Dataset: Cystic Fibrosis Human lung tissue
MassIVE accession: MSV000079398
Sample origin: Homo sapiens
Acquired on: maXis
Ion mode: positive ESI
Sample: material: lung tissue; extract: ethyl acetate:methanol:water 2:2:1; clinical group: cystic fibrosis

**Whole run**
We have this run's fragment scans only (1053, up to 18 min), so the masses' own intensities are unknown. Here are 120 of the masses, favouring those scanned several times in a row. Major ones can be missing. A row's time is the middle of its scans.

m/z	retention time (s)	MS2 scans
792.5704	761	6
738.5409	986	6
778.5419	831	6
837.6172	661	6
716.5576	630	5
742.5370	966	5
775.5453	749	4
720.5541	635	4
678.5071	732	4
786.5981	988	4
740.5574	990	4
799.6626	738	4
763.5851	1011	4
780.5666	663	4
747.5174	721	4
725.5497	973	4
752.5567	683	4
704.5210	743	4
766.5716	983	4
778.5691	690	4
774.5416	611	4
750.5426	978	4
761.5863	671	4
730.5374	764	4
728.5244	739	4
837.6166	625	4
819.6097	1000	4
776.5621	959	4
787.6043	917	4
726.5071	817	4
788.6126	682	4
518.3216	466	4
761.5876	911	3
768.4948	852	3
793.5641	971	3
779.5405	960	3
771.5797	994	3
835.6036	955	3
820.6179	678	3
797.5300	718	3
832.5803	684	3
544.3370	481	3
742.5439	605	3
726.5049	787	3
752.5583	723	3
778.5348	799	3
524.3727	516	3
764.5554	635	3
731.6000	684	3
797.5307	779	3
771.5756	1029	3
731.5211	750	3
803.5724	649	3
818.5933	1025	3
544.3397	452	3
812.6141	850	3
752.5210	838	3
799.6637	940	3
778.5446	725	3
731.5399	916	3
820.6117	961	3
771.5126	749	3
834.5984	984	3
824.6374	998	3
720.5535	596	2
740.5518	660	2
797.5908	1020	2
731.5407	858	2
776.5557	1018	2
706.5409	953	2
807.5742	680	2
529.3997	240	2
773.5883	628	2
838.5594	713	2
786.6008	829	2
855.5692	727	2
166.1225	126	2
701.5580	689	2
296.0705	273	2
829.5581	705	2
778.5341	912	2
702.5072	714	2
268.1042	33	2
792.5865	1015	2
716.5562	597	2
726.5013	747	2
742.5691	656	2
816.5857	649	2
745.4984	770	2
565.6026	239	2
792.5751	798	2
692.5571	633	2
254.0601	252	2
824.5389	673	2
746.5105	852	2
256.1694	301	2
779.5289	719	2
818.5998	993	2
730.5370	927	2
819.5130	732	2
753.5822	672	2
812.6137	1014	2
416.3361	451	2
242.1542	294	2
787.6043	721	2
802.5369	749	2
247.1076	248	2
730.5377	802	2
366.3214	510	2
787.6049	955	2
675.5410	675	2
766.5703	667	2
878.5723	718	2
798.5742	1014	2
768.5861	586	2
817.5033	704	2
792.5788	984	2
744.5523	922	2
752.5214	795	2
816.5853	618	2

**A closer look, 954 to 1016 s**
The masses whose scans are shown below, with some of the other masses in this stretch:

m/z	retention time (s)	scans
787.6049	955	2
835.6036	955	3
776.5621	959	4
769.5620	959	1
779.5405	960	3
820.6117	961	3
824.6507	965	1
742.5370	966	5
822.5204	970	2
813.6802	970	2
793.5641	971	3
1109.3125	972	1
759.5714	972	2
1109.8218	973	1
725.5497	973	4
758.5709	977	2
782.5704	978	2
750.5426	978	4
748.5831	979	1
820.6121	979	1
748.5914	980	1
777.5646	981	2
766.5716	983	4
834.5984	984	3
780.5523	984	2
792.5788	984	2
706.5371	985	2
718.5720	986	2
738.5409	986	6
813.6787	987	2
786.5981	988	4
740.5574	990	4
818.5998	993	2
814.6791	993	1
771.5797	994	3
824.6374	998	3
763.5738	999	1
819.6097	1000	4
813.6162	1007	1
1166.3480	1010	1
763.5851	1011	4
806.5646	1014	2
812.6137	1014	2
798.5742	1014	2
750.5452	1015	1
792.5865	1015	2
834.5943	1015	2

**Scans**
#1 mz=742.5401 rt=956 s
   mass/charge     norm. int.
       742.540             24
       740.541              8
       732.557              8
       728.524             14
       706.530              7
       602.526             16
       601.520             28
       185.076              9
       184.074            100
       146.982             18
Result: The ion is C41H77NO8P+. Likely class: Glycerophospholipids.
Annotated peaks: m/z 601.520 C39H69O4+ (loss of C2H8NO4P) | m/z 602.526 C35H73NO4P+ (loss of C6H4O4) | m/z 728.524 C40H75NO8P+ (loss of CH2) | m/z 742.540 C41H77NO8P+ precursor

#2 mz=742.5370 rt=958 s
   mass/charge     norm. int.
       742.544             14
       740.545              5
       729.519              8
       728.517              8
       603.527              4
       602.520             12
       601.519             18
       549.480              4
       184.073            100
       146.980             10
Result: The ion is C41H77NO8P+. Likely class: Glycerophospholipids.
Annotated peaks: m/z 601.519 C39H69O4+ (loss of C2H8NO4P) | m/z 602.520 C38H68NO4+ (loss of C3H9O4P) | m/z 742.544 C41H77NO8P+ precursor

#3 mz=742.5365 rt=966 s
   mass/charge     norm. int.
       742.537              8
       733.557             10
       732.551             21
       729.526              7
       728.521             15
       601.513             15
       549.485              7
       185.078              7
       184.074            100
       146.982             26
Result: The ion is C41H77NO8P+. Likely class: Glycerophospholipids.
Annotated peaks: m/z 728.521 C40H75NO8P+ (loss of CH2)

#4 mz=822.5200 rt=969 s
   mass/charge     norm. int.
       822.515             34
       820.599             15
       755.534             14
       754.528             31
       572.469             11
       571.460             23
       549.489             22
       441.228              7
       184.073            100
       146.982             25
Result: Ion C45H77NO10P+, likely [M+H]+ of C45H76NO10P; structure open. This scan alone may not settle the call.
Annotated peaks: m/z 549.489 C35H65O4+ | m/z 571.460 C33H63O7+ | m/z 572.469 C36H62NO4+

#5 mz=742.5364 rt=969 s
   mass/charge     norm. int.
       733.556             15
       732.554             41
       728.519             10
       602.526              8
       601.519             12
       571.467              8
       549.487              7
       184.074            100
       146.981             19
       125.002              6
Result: The ion is C41H77NO8P+. Likely class: Glycerophospholipids.
Annotated peaks: m/z 601.519 C39H69O4+ (loss of C2H8NO4P) | m/z 602.526 C35H73NO4P+ (loss of C6H4O4) | m/z 728.519 C40H75NO8P+ (loss of CH2)

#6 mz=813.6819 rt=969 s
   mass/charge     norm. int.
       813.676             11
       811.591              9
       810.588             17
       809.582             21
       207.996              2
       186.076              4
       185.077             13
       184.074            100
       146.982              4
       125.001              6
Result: Ion C47H94N2O6P+, likely [M+H]+ of C47H93N2O6P; structure open. Likely class: Sphingolipids.

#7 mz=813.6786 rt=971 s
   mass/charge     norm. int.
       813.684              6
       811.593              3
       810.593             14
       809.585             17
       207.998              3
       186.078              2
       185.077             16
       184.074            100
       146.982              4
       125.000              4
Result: Ion C47H94N2O6P+, likely [M+H]+ of C47H93N2O6P; structure open. Likely class: Sphingolipids.

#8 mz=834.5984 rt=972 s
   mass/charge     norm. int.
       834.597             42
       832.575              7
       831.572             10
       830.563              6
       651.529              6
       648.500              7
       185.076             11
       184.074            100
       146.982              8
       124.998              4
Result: Likely the lipid PC 40:6 (C48H84NO8P, [M+H]+).
Annotated peaks: m/z 648.500 C35H71NO7P+ (loss of C13H14O) | m/z 834.597 C48H85NO8P+ precursor

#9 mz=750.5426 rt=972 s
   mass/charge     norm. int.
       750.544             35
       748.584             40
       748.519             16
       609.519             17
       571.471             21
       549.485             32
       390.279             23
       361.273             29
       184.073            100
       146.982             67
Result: The ion is C43H77NO7P+. Likely class: Glycerophospholipids. This scan alone may not settle the call.
Annotated peaks: m/z 361.273 C23H37O3+ | m/z 750.544 C43H77NO7P+ precursor

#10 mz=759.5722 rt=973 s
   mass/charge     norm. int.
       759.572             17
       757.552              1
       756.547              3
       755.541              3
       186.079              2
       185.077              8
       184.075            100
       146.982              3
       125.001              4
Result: Tentatively the lipid PC 34:2 (C42H80NO8P, [M+H]+). The selected precursor is its M+1 isotope peak.

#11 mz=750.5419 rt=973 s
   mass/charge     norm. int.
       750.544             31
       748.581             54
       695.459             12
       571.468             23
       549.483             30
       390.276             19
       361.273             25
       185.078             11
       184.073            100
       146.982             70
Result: Best ion formula, uncertain: C43H77NO7P+. Likely class: Glycerophospholipids. This scan alone may not settle the call.
Annotated peaks: m/z 361.273 C23H37O3+ | m/z 390.276 C20H41NO4P+ | m/z 750.544 C43H77NO7P+ precursor

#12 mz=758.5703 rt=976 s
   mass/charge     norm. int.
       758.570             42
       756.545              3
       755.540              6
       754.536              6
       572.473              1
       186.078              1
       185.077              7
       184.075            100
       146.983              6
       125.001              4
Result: [M+H]+ of PC 34:2, C42H80NO8P.

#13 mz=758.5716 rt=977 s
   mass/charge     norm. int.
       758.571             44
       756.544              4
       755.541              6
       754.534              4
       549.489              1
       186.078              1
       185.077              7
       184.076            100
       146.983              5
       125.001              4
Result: [M+H]+ of PC 34:2, C42H80NO8P.

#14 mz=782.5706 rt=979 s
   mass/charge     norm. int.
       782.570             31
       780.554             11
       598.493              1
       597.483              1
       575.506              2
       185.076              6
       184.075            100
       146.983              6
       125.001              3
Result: Best ion formula, uncertain: C44H81NO8P+. Likely class: Glycerophospholipids.

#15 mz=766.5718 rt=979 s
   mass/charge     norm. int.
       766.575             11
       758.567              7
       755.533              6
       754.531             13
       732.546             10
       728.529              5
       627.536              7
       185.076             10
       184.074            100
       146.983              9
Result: The ion is C44H81NO7P+. Likely class: Glycerophospholipids. This scan alone may not settle the call.

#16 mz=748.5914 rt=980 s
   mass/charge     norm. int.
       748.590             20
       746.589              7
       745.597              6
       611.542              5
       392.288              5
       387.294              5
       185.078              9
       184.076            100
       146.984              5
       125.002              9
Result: Ion C41H83NO8P+, likely [M+H]+ of C41H82NO8P; structure open. Likely class: Glycerophospholipids.

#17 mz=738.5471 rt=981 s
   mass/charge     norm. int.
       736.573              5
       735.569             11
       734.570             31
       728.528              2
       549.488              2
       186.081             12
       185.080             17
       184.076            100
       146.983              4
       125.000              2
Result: Best ion formula, uncertain: C42H77NO7P+. Likely class: Glycerophospholipids.

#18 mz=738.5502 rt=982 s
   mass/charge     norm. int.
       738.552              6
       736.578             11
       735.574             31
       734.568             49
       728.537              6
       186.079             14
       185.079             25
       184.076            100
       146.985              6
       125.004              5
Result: Best ion formula, uncertain: C42H77NO7P+.

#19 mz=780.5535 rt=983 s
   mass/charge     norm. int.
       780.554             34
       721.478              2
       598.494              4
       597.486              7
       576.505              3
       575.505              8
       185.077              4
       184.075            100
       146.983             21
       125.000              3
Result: Best ion formula, uncertain: C42H80NNaO8P+. Likely class: Glycerophospholipids.

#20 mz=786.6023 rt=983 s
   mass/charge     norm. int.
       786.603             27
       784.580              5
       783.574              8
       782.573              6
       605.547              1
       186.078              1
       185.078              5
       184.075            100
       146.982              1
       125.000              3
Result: Level 3: PC 36:2 | C44H84NO8P | [M+H]+.

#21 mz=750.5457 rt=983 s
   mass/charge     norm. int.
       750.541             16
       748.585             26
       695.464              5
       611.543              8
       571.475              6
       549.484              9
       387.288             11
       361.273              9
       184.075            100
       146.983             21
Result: Best ion formula, uncertain: C40H81NO7PS+. Likely class: Glycerophospholipids.

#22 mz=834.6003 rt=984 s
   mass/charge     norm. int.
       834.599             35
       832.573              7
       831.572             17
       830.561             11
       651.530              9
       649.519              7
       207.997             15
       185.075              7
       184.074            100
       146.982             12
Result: Ion C48H85NO8P+, likely [M+H]+ of C48H84NO8P; structure open. Likely class: Glycerophospholipids.

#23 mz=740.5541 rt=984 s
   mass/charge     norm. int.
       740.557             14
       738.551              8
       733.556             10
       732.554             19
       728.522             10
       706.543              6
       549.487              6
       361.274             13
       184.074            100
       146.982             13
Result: The ion is C40H80NNaO7P+. Likely class: Glycerophospholipids. This ion alone may not settle the call.

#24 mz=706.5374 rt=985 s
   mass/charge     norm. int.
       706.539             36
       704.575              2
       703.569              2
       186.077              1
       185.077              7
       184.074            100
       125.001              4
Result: Fragments are those of a phosphatidylcholine. Mass fits PC 30:0, C38H76NO8P, as [M+H]+. Sum composition; the individual chains are not resolved.

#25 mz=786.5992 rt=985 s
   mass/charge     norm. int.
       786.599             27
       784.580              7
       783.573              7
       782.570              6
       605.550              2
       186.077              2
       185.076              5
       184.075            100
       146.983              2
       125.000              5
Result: The ion is C44H85NO8P+. Likely class: Glycerophospholipids.

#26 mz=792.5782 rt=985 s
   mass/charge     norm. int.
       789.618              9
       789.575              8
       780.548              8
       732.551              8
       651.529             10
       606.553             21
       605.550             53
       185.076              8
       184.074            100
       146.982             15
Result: Likely the lipid PC 34:1;O2 (C42H82NO10P, [M+H]+). This scan alone may not settle the call.
Annotated peaks: m/z 732.551 C40H79NO8P+ (loss of C2H4O2)

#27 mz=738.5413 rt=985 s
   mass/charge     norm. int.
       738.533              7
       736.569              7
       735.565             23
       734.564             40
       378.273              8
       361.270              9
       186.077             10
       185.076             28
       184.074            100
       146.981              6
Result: Best ion formula, uncertain: C42H77NO7P+.

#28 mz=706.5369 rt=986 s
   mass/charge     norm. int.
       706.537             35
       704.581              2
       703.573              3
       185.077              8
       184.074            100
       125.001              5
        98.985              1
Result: Fragments are those of a phosphatidylcholine. Mass fits PC 30:0, C38H76NO8P, as [M+H]+.

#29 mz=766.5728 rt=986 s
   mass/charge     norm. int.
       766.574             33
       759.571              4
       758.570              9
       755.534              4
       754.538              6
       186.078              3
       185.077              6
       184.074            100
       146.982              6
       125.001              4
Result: Best ion formula, uncertain: C44H81NO7P+. Likely class: Glycerophospholipids.

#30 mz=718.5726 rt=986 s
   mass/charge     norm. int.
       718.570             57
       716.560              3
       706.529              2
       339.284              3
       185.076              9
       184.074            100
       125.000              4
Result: Level 3: PC O-32:1 | C40H80NO7P | [M+H]+.

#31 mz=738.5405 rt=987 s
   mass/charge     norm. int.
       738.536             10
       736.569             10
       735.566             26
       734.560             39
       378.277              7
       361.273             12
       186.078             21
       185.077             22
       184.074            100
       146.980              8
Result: Best ion formula, uncertain: C42H77NO7P+. Likely class: Glycerophospholipids.
Annotated peaks: m/z 361.273 C23H37O3+

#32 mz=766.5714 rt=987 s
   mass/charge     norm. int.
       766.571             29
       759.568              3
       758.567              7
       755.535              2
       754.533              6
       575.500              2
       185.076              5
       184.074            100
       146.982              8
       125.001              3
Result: Best ion formula, uncertain: C44H81NO7P+. Likely class: Glycerophospholipids.

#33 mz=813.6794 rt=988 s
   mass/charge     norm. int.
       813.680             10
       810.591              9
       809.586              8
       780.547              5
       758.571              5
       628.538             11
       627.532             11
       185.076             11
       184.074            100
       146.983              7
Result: Ion C47H94N2O6P+, likely [M+H]+ of C47H93N2O6P; structure open. Likely class: Sphingolipids.

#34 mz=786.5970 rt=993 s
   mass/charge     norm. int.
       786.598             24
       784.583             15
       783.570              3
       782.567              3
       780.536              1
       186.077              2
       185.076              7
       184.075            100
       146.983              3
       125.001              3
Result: The ion is C44H85NO8P+. Likely class: Glycerophospholipids. This scan alone may not settle the call.

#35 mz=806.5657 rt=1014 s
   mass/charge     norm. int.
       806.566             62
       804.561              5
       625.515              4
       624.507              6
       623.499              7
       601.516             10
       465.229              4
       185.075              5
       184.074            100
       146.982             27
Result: Ion C46H81NO8P+, likely [M+H]+ of C46H80NO8P; structure open. Likely class: Glycerophospholipids.

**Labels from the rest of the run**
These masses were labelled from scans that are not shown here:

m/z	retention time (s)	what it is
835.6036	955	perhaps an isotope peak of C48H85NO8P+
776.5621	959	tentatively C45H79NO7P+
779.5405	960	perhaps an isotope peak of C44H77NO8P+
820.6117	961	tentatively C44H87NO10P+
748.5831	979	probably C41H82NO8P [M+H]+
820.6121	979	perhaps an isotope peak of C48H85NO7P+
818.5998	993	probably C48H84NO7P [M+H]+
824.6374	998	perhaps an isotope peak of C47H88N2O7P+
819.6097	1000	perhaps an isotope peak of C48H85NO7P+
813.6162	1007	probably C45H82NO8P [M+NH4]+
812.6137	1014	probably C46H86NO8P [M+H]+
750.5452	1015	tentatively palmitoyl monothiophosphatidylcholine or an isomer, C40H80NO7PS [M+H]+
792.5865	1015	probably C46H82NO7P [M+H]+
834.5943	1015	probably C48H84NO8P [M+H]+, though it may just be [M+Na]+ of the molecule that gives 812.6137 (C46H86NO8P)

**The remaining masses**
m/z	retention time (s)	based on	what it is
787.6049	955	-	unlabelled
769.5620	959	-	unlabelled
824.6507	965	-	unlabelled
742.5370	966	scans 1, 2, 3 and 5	C41H77NO8P+
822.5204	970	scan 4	probably C45H76NO10P [M+H]+
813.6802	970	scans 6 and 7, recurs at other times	probably C47H93N2O6P [M+H]+ (perhaps background, or a peak's tail)
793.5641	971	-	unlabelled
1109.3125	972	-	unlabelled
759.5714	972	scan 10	perhaps an isotope peak of C42H81NO8P+
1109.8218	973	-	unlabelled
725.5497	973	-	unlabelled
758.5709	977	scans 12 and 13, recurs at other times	PC 34:2, C42H80NO8P [M+H]+ (perhaps background, or a peak's tail)
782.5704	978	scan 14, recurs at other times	tentatively C44H81NO8P+ (perhaps background, or a peak's tail)
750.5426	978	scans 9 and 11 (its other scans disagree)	probably C43H77NO7P+
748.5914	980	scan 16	probably C41H82NO8P [M+H]+
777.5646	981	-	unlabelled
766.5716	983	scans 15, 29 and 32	probably C44H81NO7P+
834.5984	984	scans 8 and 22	likely PC 40:6, C48H84NO8P [M+H]+
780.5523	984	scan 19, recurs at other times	tentatively C42H80NNaO8P+ (perhaps background, or a peak's tail)
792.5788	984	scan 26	likely PC 34:1;O2, C42H82NO10P [M+H]+
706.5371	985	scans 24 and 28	PC 30:0, C38H76NO8P [M+H]+
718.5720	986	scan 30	PC O-32:1, C40H80NO7P [M+H]+
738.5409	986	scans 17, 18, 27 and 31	tentatively C42H77NO7P+
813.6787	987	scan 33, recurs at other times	probably C47H93N2O6P [M+H]+ (perhaps background, or a peak's tail)
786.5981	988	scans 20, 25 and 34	PC 36:2, C44H84NO8P [M+H]+
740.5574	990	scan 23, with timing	probably [M+Na]+ of the molecule that gives 718.5720 (PC O-32:1)
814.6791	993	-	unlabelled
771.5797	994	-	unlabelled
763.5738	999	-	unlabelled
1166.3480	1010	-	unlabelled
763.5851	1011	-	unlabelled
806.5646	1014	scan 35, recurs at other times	probably C46H80NO8P [M+H]+ (perhaps background, or a peak's tail)
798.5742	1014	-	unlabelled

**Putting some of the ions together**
- At 986 s, 2 masses probably come from one molecule, PC O-32:1 (C40H80NO7P): 718.5720 [M+H]+ and 740.5574 [M+Na]+.